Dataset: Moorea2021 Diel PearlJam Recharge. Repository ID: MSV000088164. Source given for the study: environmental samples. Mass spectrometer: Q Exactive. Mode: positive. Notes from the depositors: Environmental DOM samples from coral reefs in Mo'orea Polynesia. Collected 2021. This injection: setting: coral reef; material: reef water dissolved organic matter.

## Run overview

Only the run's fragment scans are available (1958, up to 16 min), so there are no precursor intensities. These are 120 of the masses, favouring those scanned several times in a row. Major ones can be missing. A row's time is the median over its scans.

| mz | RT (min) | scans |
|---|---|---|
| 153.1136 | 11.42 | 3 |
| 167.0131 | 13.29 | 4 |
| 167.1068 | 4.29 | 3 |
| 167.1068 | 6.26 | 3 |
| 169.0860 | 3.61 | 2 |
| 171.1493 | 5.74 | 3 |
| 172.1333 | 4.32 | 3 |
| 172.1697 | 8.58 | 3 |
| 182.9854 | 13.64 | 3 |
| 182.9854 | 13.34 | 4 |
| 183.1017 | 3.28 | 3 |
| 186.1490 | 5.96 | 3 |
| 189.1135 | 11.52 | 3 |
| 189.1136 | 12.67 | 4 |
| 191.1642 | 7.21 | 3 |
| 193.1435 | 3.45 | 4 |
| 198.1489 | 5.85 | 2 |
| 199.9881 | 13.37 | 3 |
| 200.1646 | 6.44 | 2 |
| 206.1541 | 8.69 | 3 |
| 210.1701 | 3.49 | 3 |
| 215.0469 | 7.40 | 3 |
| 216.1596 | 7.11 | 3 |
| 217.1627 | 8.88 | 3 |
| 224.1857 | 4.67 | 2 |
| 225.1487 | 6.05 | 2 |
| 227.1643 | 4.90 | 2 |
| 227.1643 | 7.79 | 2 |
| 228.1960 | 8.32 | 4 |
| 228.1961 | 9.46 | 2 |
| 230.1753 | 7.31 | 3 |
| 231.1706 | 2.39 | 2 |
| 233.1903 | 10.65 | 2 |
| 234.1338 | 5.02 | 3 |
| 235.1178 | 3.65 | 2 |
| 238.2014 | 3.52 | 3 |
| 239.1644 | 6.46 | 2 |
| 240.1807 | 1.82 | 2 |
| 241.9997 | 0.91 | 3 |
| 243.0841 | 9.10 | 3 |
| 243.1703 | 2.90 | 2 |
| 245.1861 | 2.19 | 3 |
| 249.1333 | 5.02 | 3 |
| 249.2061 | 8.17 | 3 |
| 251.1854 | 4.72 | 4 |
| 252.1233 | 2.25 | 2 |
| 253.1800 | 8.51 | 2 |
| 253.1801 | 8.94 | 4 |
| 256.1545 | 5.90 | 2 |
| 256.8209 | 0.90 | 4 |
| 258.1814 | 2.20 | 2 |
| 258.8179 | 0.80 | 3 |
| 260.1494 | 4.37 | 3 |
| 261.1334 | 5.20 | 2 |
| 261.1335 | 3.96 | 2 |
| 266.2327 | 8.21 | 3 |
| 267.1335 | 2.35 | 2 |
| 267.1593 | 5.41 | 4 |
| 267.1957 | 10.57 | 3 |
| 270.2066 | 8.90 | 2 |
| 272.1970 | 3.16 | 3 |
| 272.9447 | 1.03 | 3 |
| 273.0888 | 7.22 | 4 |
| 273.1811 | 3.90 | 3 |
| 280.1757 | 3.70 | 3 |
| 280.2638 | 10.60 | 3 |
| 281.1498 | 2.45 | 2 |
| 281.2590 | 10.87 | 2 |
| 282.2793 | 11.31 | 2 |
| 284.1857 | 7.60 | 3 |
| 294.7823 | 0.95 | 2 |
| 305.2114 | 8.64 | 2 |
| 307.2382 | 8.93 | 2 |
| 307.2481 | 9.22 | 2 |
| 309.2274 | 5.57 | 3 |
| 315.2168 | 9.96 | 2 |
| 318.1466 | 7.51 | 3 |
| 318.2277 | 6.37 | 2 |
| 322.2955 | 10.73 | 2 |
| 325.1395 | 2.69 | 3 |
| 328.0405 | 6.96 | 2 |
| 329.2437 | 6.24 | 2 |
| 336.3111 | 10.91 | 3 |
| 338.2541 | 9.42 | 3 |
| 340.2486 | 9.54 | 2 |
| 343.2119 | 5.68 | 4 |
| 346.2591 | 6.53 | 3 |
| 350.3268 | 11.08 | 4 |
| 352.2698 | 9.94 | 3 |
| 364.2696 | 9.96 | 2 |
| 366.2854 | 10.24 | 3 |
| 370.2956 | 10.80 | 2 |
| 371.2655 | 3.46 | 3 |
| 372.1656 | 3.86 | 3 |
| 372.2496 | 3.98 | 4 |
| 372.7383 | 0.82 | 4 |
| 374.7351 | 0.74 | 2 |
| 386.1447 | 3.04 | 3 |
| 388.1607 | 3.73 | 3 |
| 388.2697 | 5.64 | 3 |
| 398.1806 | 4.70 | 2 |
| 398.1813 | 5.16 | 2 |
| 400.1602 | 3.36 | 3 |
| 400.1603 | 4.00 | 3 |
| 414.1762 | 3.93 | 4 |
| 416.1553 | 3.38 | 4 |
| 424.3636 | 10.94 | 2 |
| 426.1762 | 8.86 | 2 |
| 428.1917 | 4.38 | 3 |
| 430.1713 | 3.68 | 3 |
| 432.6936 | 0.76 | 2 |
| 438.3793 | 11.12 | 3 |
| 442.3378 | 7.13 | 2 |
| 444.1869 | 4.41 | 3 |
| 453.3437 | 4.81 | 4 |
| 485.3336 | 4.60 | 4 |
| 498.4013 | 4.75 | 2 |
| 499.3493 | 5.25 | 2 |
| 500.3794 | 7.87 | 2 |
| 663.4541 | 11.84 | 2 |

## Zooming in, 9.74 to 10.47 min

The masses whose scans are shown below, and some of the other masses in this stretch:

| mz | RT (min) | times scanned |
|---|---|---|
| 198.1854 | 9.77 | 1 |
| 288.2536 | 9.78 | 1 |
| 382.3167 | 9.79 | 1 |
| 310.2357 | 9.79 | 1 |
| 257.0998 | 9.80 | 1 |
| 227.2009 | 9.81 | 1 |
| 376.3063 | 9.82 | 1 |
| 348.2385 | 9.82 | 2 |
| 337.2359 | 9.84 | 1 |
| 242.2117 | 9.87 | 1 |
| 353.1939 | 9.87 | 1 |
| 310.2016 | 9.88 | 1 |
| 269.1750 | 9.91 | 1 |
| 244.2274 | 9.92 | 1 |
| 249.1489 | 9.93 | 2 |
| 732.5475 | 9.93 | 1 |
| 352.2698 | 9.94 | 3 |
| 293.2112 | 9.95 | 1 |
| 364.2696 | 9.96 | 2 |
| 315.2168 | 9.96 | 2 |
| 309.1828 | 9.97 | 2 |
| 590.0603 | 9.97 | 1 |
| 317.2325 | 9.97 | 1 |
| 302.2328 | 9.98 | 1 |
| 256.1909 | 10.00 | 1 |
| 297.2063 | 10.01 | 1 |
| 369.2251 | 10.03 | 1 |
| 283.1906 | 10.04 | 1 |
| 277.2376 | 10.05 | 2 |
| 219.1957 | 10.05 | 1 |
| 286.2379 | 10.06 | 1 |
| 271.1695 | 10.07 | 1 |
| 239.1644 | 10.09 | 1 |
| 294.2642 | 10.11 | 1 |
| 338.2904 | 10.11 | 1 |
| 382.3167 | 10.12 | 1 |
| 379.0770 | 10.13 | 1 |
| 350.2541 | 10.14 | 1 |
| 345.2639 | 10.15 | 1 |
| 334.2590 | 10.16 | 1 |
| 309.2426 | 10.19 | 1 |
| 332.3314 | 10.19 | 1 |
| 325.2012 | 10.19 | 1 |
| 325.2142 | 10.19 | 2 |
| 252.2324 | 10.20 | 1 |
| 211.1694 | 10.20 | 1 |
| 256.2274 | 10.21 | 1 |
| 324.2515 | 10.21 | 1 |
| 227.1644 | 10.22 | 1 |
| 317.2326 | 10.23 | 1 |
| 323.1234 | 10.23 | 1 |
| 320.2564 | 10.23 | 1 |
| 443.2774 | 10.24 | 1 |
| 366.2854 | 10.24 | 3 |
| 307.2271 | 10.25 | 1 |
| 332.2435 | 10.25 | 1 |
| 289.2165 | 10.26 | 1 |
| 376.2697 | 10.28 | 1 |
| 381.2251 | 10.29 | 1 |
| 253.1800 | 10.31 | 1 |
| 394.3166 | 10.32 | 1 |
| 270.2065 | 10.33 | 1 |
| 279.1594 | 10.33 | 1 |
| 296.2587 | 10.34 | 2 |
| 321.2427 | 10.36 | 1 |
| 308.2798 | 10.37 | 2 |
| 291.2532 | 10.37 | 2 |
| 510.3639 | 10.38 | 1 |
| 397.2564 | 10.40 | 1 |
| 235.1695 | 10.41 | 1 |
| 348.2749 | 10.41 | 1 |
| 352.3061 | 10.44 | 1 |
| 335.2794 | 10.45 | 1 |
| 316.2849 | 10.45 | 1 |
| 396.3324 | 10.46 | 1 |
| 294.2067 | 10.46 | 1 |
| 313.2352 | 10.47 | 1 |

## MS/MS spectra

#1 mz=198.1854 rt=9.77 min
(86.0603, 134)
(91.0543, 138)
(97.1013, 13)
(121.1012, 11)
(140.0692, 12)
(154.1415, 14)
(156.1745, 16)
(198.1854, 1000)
A weak lead: FA 11:1 amide of methylamine, C12H23NO, [M+H]+.
Assigned peaks:
  86.0603 = C4H8NO+
  91.0543 = C7H7+
  97.1013 = C7H13+
  121.1012 = C9H13+
  156.1745 = C10H22N+ (loss of C2H2O)
  198.1854 = C12H24NO+ precursor

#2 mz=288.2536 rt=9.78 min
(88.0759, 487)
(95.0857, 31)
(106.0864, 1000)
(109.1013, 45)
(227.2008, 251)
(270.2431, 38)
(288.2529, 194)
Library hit: Lauryl diethanolamide; C16H33NO3; [M+H]+; CCCCCCCCCCCC(=O)N(CCO)CCO. Branching and double-bond position are not determined by this spectrum. Class: Fatty Acyls.
Assigned peaks:
  88.0759 = C4H10NO+
  95.0857 = C7H11+
  106.0864 = C4H12NO2+
  109.1013 = C8H13+
  227.2008 = C14H27O2+ (loss of C2H7NO)
  270.2431 = C16H32NO2+ (loss of H2O)
  288.2529 = C16H34NO3+ precursor

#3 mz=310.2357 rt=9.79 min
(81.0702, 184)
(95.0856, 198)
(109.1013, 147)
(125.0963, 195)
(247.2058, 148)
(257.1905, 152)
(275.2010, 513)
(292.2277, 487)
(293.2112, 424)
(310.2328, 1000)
Elutes with scan 2, and the two masses fit one molecule, C16H33NO3, as [M+H]+ there and [M+Na]+ here. Without that clue: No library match. Formula: undetermined. By mass alone: 109.1013 C8H13+, 95.0856 C7H11+, 81.0702 C6H9+.

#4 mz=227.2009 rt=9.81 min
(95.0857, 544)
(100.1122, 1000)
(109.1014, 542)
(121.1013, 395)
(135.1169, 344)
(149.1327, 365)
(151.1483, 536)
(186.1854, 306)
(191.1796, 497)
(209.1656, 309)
C14H27O2+; most likely C14H26O2 as [M+H]+. No structure assigned.
Assigned peaks:
  95.0857 = C7H11+
  109.1014 = C8H13+
  121.1013 = C9H13+
  149.1327 = C11H17+
  151.1483 = C11H19+ (loss of C3H8O2)
  191.1796 = C14H23+ (loss of 2 H2O)

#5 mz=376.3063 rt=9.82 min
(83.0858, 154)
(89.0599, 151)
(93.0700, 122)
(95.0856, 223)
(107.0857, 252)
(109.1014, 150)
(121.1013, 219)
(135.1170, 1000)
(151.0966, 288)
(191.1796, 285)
C20H42NO5+; most likely C20H38O5 as [M+NH4]+. No structure assigned.
Assigned peaks:
  83.0858 = C6H11+
  93.0700 = C7H9+
  95.0856 = C7H11+
  107.0857 = C8H11+
  109.1014 = C8H13+
  121.1013 = C9H13+
  135.1170 = C10H15+
  151.0966 = C6H15O4+
  191.1796 = C14H23+

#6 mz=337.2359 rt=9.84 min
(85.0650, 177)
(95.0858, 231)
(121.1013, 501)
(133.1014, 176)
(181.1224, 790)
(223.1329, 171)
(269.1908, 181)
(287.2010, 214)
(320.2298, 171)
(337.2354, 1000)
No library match. Formula: undetermined. By mass alone: 133.1014 C10H13+, 121.1013 C9H13+, 95.0858 C7H11+, 85.0650 C5H9O+.

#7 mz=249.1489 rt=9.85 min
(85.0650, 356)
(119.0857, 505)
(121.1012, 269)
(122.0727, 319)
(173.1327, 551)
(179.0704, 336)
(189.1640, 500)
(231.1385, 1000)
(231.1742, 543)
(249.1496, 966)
C15H21O3+; most likely C15H20O3 as [M+H]+. No structure assigned.
Assigned peaks:
  85.0650 = C5H9O+
  119.0857 = C9H11+
  121.1012 = C9H13+
  122.0727 = C8H10O+•
  173.1327 = C13H17+ (loss of C2H4O3)
  179.0704 = C10H11O3+ (loss of C5H10)
  231.1385 = C15H19O2+ (loss of H2O)
  249.1496 = C15H21O3+ precursor

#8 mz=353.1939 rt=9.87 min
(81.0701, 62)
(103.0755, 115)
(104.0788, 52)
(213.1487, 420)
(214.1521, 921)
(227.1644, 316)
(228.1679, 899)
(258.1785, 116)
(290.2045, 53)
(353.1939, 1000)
Ion formula C17H30NaO6+; adduct and structure open. This ion alone may not settle the call.

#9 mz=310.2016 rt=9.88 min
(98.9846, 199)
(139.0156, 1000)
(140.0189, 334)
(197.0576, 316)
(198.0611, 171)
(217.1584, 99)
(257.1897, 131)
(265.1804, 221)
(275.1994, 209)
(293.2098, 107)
Ion formula C17H28NO4+; adduct and structure open. A better scan would help confirm this. Some main peaks are unassigned, so the spectrum may be mixed.

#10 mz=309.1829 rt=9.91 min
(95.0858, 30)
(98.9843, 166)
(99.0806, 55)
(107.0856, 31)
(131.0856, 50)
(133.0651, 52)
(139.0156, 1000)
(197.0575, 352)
Ion formula probably C14H30O5P+.
Assigned peaks:
  98.9843 = H4O4P+
  99.0806 = C6H11O+
  131.0856 = C10H11+
  133.0651 = C9H9O+
  139.0156 = C3H8O4P+
  197.0575 = C6H14O5P+

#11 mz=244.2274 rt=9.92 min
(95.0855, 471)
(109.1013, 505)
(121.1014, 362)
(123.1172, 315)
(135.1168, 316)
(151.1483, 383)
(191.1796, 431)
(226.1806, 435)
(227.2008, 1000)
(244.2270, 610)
Tentatively N-lauroylethanolamine, CCCCCCCCCCCC(=O)NCCO or a related isomer (C14H29NO2, [M+H]+).
Assigned peaks:
  95.0855 = C7H11+
  109.1013 = C8H13+
  121.1014 = C9H13+
  123.1172 = C9H15+
  151.1483 = C11H19+
  191.1796 = C14H23+ (loss of 2 H2O + NH3)
  227.2008 = C14H27O2+ (loss of NH3)
  244.2270 = C14H30NO2+ precursor

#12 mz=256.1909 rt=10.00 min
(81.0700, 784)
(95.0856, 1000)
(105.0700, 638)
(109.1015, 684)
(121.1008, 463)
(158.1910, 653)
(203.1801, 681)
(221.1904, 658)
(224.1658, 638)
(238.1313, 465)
Ion formula probably C14H26NO3+.
Assigned peaks:
  81.0700 = C6H9+
  95.0856 = C7H11+
  105.0700 = C8H9+
  109.1015 = C8H13+
  121.1008 = C9H13+
  158.1910 = C10H24N+ (loss of C4H2O3)
  224.1658 = C13H22NO2+ (loss of CH4O)

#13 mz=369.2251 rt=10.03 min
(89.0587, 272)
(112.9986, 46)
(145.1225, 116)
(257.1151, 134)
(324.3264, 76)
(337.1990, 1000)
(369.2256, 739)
Ion formula probably C18H34NaO6+. A better scan would help confirm this.
Assigned peaks:
  145.1225 = C8H17O2+
  337.1990 = C17H30NaO5+ (loss of CH4O)
  369.2256 = C18H34NaO6+ precursor

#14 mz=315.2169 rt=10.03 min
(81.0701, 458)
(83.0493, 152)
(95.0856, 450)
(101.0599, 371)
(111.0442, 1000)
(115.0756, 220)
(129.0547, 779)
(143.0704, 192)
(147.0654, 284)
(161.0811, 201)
C17H31O5+; most likely C17H30O5 as [M+H]+. No structure assigned.
Assigned peaks:
  81.0701 = C6H9+
  83.0493 = C5H7O+
  95.0856 = C7H11+
  101.0599 = C5H9O2+
  111.0442 = C6H7O2+
  115.0756 = C6H11O2+
  129.0547 = C6H9O3+
  143.0704 = C7H11O3+
  147.0654 = C6H11O4+
  161.0811 = C7H13O4+

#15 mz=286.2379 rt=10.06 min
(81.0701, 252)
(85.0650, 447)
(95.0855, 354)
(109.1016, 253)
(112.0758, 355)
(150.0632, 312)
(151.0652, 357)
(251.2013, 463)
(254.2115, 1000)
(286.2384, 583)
Ion formula probably C16H32NO3+.
Assigned peaks:
  81.0701 = C6H9+
  85.0650 = C5H9O+
  95.0855 = C7H11+
  109.1016 = C8H13+
  112.0758 = C6H10NO+
  251.2013 = C16H27O2+ (loss of H2O + NH3)
  254.2115 = C15H28NO2+ (loss of CH4O)
  286.2384 = C16H32NO3+ precursor

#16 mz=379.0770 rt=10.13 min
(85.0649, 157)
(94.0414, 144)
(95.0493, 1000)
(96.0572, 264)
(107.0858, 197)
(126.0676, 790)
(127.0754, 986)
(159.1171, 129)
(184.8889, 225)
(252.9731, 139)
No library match. Tentative formulas, best first: C16H20BrN4O2+, score 0.23. By mass alone: 159.1171 C12H15+, 127.0754 C7H11O2+, 107.0858 C8H11+, 95.0493 C6H7O+, 85.0649 C5H9O+.

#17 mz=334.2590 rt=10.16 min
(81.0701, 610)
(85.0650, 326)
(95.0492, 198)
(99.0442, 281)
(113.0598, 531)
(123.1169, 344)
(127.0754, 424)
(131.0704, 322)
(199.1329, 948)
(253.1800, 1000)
C17H36NO5+; most likely C17H32O5 as [M+NH4]+. No structure assigned.
Assigned peaks:
  81.0701 = C6H9+
  85.0650 = C5H9O+
  95.0492 = C6H7O+
  99.0442 = C5H7O2+
  113.0598 = C6H9O2+
  123.1169 = C9H15+
  127.0754 = C7H11O2+
  131.0704 = C6H11O3+
  253.1800 = C15H25O3+

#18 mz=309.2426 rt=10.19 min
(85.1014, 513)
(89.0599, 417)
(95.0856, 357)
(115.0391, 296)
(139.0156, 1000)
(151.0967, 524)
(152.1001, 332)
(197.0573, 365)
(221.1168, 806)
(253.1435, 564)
C19H33O3+; most likely C19H32O3 as [M+H]+. No structure assigned.
Assigned peaks:
  85.1014 = C6H13+
  95.0856 = C7H11+
  115.0391 = C5H7O3+

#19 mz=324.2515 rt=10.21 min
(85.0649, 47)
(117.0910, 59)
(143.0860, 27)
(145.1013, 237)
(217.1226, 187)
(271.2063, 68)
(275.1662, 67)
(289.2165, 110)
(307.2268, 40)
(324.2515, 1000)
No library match. Formula: undetermined. By mass alone: 117.0910 C6H13O2+, 85.0649 C5H9O+.

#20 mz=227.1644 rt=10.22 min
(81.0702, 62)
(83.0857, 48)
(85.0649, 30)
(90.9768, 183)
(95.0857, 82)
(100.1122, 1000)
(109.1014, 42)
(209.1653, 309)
Ion formula C13H23O3+; adduct and structure open. A better scan would help confirm this. Some main peaks are unassigned, so the spectrum may be mixed.

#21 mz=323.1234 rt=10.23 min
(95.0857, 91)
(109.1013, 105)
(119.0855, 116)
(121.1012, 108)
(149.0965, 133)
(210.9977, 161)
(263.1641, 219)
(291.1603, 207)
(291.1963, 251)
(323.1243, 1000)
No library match. Formula: undetermined. By mass alone: 149.0965 C10H13O+, 121.1012 C9H13+, 119.0855 C9H11+, 109.1013 C8H13+, 95.0857 C7H11+.

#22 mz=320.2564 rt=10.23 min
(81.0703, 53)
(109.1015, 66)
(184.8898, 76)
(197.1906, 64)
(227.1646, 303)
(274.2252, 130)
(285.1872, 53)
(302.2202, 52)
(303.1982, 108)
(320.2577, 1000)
Ion formula probably C18H35NNaO2+. This ion alone may not settle the call.

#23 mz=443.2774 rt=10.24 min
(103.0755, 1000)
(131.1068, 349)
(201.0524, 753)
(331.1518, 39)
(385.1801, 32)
Ion formula probably C20H44O8P+.
Assigned peaks:
  103.0755 = C5H11O2+
  131.1068 = C7H15O2+
  201.0524 = C5H14O6P+

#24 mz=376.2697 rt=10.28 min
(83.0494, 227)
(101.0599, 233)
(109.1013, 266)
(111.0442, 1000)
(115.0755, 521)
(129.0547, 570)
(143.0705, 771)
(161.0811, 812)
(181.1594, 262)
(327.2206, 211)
Ion formula C19H38NO6+; adduct and structure open. Likely class: Fatty Acyls.
Assigned peaks:
  83.0494 = C5H7O+
  101.0599 = C5H9O2+
  109.1013 = C8H13+
  111.0442 = C6H7O2+
  115.0755 = C6H11O2+
  129.0547 = C6H9O3+
  143.0705 = C7H11O3+
  161.0811 = C7H13O4+
  181.1594 = C12H21O+

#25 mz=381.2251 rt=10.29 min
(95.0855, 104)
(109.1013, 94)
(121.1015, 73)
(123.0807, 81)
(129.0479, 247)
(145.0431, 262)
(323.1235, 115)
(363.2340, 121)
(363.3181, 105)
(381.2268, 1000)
Ion formula C19H34NaO6+; adduct and structure open. This ion alone may not settle the call.

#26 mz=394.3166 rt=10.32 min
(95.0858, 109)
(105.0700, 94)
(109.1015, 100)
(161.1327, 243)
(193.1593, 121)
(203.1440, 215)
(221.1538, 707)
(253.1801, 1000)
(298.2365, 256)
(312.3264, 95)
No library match. Tentative formulas, best first: C20H44NO6+, score 0.11. By mass alone: 161.1327 C12H17+, 109.1015 C8H13+, 105.0700 C8H9+, 95.0858 C7H11+.

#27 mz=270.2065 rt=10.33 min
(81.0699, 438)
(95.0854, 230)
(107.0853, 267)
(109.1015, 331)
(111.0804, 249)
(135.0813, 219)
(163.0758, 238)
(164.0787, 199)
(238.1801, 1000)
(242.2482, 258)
Ion formula C15H28NO3+; adduct and structure open.
Assigned peaks:
  81.0699 = C6H9+
  95.0854 = C7H11+
  107.0853 = C8H11+
  109.1015 = C8H13+
  111.0804 = C7H11O+
  135.0813 = C9H11O+
  238.1801 = C14H24NO2+ (loss of CH4O)

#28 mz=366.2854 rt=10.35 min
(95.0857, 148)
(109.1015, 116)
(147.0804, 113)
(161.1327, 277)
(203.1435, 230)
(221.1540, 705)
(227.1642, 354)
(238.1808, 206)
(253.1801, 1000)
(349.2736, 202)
Ion formula probably C18H40NO6+. This ion alone may not settle the call.
Assigned peaks:
  95.0857 = C7H11+
  109.1015 = C8H13+
  147.0804 = C10H11O+
  161.1327 = C12H17+
  253.1801 = C15H25O3+

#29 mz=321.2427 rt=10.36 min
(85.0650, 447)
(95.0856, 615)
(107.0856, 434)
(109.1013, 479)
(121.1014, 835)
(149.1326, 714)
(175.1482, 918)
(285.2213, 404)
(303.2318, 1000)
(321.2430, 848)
Ion formula C20H33O3+; adduct and structure open. Likely class: Prenol lipids.
Assigned peaks:
  85.0650 = C5H9O+
  95.0856 = C7H11+
  107.0856 = C8H11+
  109.1013 = C8H13+
  121.1014 = C9H13+
  149.1326 = C11H17+
  175.1482 = C13H19+
  285.2213 = C20H29O+ (loss of 2 H2O)
  303.2318 = C20H31O2+ (loss of H2O)
  321.2430 = C20H33O3+ precursor

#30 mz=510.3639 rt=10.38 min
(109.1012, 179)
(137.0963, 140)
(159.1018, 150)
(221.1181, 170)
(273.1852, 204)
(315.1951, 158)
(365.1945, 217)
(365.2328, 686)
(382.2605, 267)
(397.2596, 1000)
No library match. Formula: undetermined. By mass alone: 159.1018 C8H15O3+, 137.0963 C9H13O+, 109.1012 C8H13+.

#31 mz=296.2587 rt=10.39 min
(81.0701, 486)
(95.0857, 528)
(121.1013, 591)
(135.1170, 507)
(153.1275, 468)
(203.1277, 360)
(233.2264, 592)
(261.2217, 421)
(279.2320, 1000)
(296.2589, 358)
Ion formula C18H34NO2+; adduct and structure open.
Assigned peaks:
  81.0701 = C6H9+
  95.0857 = C7H11+
  121.1013 = C9H13+
  135.1170 = C10H15+
  153.1275 = C10H17O+
  233.2264 = C17H29+ (loss of CH5NO2)
  261.2217 = C18H29O+ (loss of H2O + NH3)
  279.2320 = C18H31O2+ (loss of NH3)
  296.2589 = C18H34NO2+ precursor

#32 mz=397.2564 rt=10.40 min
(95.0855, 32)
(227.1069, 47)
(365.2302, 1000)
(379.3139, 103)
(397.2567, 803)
C20H38NaO6+; most likely C20H38O6 as [M+Na]+. No structure assigned.
Assigned peaks:
  365.2302 = C19H34NaO5+ (loss of CH4O)
  397.2567 = C20H38NaO6+ precursor

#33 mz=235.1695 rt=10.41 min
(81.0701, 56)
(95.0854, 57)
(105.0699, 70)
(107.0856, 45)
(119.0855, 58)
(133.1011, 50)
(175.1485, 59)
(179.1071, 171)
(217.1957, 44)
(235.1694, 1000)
Ion formula C15H23O2+; adduct and structure open.
Assigned peaks:
  81.0701 = C6H9+
  95.0854 = C7H11+
  105.0699 = C8H9+
  107.0856 = C8H11+
  119.0855 = C9H11+
  133.1011 = C10H13+
  175.1485 = C13H19+ (loss of C2H4O2)
  179.1071 = C11H15O2+ (loss of C4H8)
  235.1694 = C15H23O2+ precursor
Structure candidates for C15H22O2 [M+H]+, most likely first:
  Polygodial, CC1(C)CCCC2(C)C(C=O)C(C=O)=CCC12: 0.16
  something else: 0.84

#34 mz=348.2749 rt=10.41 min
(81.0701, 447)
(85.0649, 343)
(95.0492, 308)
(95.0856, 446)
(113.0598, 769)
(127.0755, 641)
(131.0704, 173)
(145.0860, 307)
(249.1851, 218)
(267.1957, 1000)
C18H38NO5+; most likely C18H34O5 as [M+NH4]+. No structure assigned.
Assigned peaks:
  81.0701 = C6H9+
  85.0649 = C5H9O+
  95.0492 = C6H7O+
  95.0856 = C7H11+
  113.0598 = C6H9O2+
  127.0755 = C7H11O2+
  131.0704 = C6H11O3+
  145.0860 = C7H13O3+
  249.1851 = C16H25O2+
  267.1957 = C16H27O3+

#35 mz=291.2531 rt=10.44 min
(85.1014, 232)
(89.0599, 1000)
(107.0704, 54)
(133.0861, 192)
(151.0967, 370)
C16H35O4+; most likely C16H34O4 as [M+H]+. No structure assigned. Likely class: Organooxygen compounds.
Assigned peaks:
  85.1014 = C6H13+
  107.0704 = C4H11O3+
  151.0967 = C6H15O4+

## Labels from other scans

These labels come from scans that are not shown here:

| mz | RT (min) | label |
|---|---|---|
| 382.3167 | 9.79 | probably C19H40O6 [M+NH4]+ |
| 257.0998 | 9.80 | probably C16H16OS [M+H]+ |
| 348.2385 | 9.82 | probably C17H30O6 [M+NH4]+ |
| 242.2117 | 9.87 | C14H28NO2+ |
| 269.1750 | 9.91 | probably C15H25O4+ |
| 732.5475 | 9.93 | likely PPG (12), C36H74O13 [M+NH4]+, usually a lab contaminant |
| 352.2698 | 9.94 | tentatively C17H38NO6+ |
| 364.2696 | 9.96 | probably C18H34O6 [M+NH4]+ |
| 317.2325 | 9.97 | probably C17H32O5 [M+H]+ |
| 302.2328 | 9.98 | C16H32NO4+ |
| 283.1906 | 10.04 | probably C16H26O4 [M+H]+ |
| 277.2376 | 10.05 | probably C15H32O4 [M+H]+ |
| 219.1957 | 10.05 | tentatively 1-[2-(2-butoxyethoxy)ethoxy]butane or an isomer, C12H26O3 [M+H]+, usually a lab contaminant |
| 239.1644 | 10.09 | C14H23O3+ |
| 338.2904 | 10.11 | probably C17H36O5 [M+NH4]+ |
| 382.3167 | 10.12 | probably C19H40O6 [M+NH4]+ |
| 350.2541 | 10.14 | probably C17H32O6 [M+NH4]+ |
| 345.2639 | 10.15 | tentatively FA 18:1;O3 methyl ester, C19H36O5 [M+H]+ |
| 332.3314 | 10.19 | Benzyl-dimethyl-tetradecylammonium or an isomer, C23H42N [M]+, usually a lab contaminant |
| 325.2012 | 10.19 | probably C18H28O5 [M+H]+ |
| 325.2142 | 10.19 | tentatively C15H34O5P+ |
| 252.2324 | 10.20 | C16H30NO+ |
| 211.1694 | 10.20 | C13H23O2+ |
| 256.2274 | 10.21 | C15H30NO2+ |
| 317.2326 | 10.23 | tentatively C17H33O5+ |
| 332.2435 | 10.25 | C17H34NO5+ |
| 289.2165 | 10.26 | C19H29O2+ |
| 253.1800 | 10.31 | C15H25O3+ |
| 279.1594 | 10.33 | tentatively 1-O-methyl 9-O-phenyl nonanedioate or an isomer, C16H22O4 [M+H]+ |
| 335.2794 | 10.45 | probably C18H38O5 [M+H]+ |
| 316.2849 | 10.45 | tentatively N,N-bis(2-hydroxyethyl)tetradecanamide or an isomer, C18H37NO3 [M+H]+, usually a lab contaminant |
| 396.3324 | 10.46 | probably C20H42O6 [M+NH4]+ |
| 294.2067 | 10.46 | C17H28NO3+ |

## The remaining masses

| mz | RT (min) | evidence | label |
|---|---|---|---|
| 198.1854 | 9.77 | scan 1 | tentatively FA 11:1 amide of methylamine, C12H23NO [M+H]+ |
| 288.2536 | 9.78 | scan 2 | putatively Lauryl diethanolamide or an isomer, C16H33NO3 [M+H]+, usually a lab contaminant |
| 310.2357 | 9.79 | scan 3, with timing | probably [M+Na]+ of the molecule that gives 288.2536 (putatively Lauryl diethanolamide or an isomer), usually a lab contaminant |
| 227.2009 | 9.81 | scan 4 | probably C14H26O2 [M+H]+ |
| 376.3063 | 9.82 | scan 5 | probably C20H38O5 [M+NH4]+ |
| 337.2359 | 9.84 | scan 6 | unknown |
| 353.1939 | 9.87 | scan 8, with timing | probably [M+Na]+ of the molecule that gives 348.2385 (C17H30O6) |
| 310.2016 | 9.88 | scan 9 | probably C17H28NO4+ (the spectrum may be mixed) |
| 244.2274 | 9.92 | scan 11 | tentatively N-lauroylethanolamine or an isomer, C14H29NO2 [M+H]+ |
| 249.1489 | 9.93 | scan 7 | probably C15H20O3 [M+H]+ |
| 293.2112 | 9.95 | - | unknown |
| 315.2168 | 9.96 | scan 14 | probably C17H30O5 [M+H]+ |
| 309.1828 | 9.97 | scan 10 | tentatively C14H30O5P+ |
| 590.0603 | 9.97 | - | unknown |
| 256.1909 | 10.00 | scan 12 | tentatively C14H26NO3+ |
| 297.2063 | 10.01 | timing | probably [M+H-H2O]+ of the molecule that gives 315.2168 (C17H30O5) |
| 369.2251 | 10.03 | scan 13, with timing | probably [M+Na]+ of the molecule that gives 364.2696 (C18H34O6) |
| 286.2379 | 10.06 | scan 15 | tentatively C16H32NO3+ |
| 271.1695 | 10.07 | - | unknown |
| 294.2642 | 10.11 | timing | probably [M+NH4]+ of the molecule that gives 277.2376 (C15H32O4) |
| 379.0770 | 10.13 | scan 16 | unknown |
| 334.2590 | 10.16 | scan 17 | probably C17H32O5 [M+NH4]+ |
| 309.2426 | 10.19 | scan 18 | probably C19H32O3 [M+H]+ |
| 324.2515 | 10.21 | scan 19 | unknown |
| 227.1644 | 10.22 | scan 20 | probably C13H23O3+ (the spectrum may be mixed) |
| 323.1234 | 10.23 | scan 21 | unknown |
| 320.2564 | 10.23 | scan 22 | tentatively C18H35NNaO2+ |
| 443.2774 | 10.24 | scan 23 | tentatively C20H44O8P+ |
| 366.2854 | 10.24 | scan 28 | tentatively C18H40NO6+ |
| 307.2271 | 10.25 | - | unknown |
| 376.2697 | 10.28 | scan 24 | C19H38NO6+ |
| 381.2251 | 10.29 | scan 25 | probably C19H34NaO6+ |
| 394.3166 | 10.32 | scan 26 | unknown |
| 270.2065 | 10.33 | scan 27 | C15H28NO3+ |
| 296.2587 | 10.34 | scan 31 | C18H34NO2+ |
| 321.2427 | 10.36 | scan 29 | C20H33O3+ |
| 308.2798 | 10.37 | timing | probably [M+NH4]+ of the molecule that gives 291.2532 (C16H34O4) |
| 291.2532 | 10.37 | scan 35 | probably C16H34O4 [M+H]+ |
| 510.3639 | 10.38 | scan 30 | unknown |
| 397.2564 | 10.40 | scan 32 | probably C20H38O6 [M+Na]+ |
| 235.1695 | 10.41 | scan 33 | C15H23O2+ |
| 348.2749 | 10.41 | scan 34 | probably C18H34O5 [M+NH4]+ |
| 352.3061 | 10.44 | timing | probably [M+NH4]+ of the molecule that gives 335.2794 (C18H38O5) |
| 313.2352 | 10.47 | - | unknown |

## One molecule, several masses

- At 9.78 min, 2 masses probably come from one molecule, putatively Lauryl diethanolamide or an isomer (C16H33NO3), usually a lab contaminant: 288.2536 [M+H]+ and 310.2357 [M+Na]+.
- At 9.82 min, 2 masses probably come from one molecule, C17H30O6: 348.2385 [M+NH4]+ and 353.1939 [M+Na]+.
- At 9.96 min, 2 masses probably come from one molecule, C18H34O6: 364.2696 [M+NH4]+ and 369.2251 [M+Na]+.
- At 9.96 min, 2 masses probably come from one molecule, C17H30O5: 315.2168 [M+H]+ and 297.2063 [M+H-H2O]+.
- At 10.05 min, 2 masses probably come from one molecule, C15H32O4: 277.2376 [M+H]+ and 294.2642 [M+NH4]+.
- At 10.37 min, 2 masses probably come from one molecule, C16H34O4: 291.2532 [M+H]+ and 308.2798 [M+NH4]+.
- At 10.45 min, 2 masses probably come from one molecule, C18H38O5: 335.2794 [M+H]+ and 352.3061 [M+NH4]+.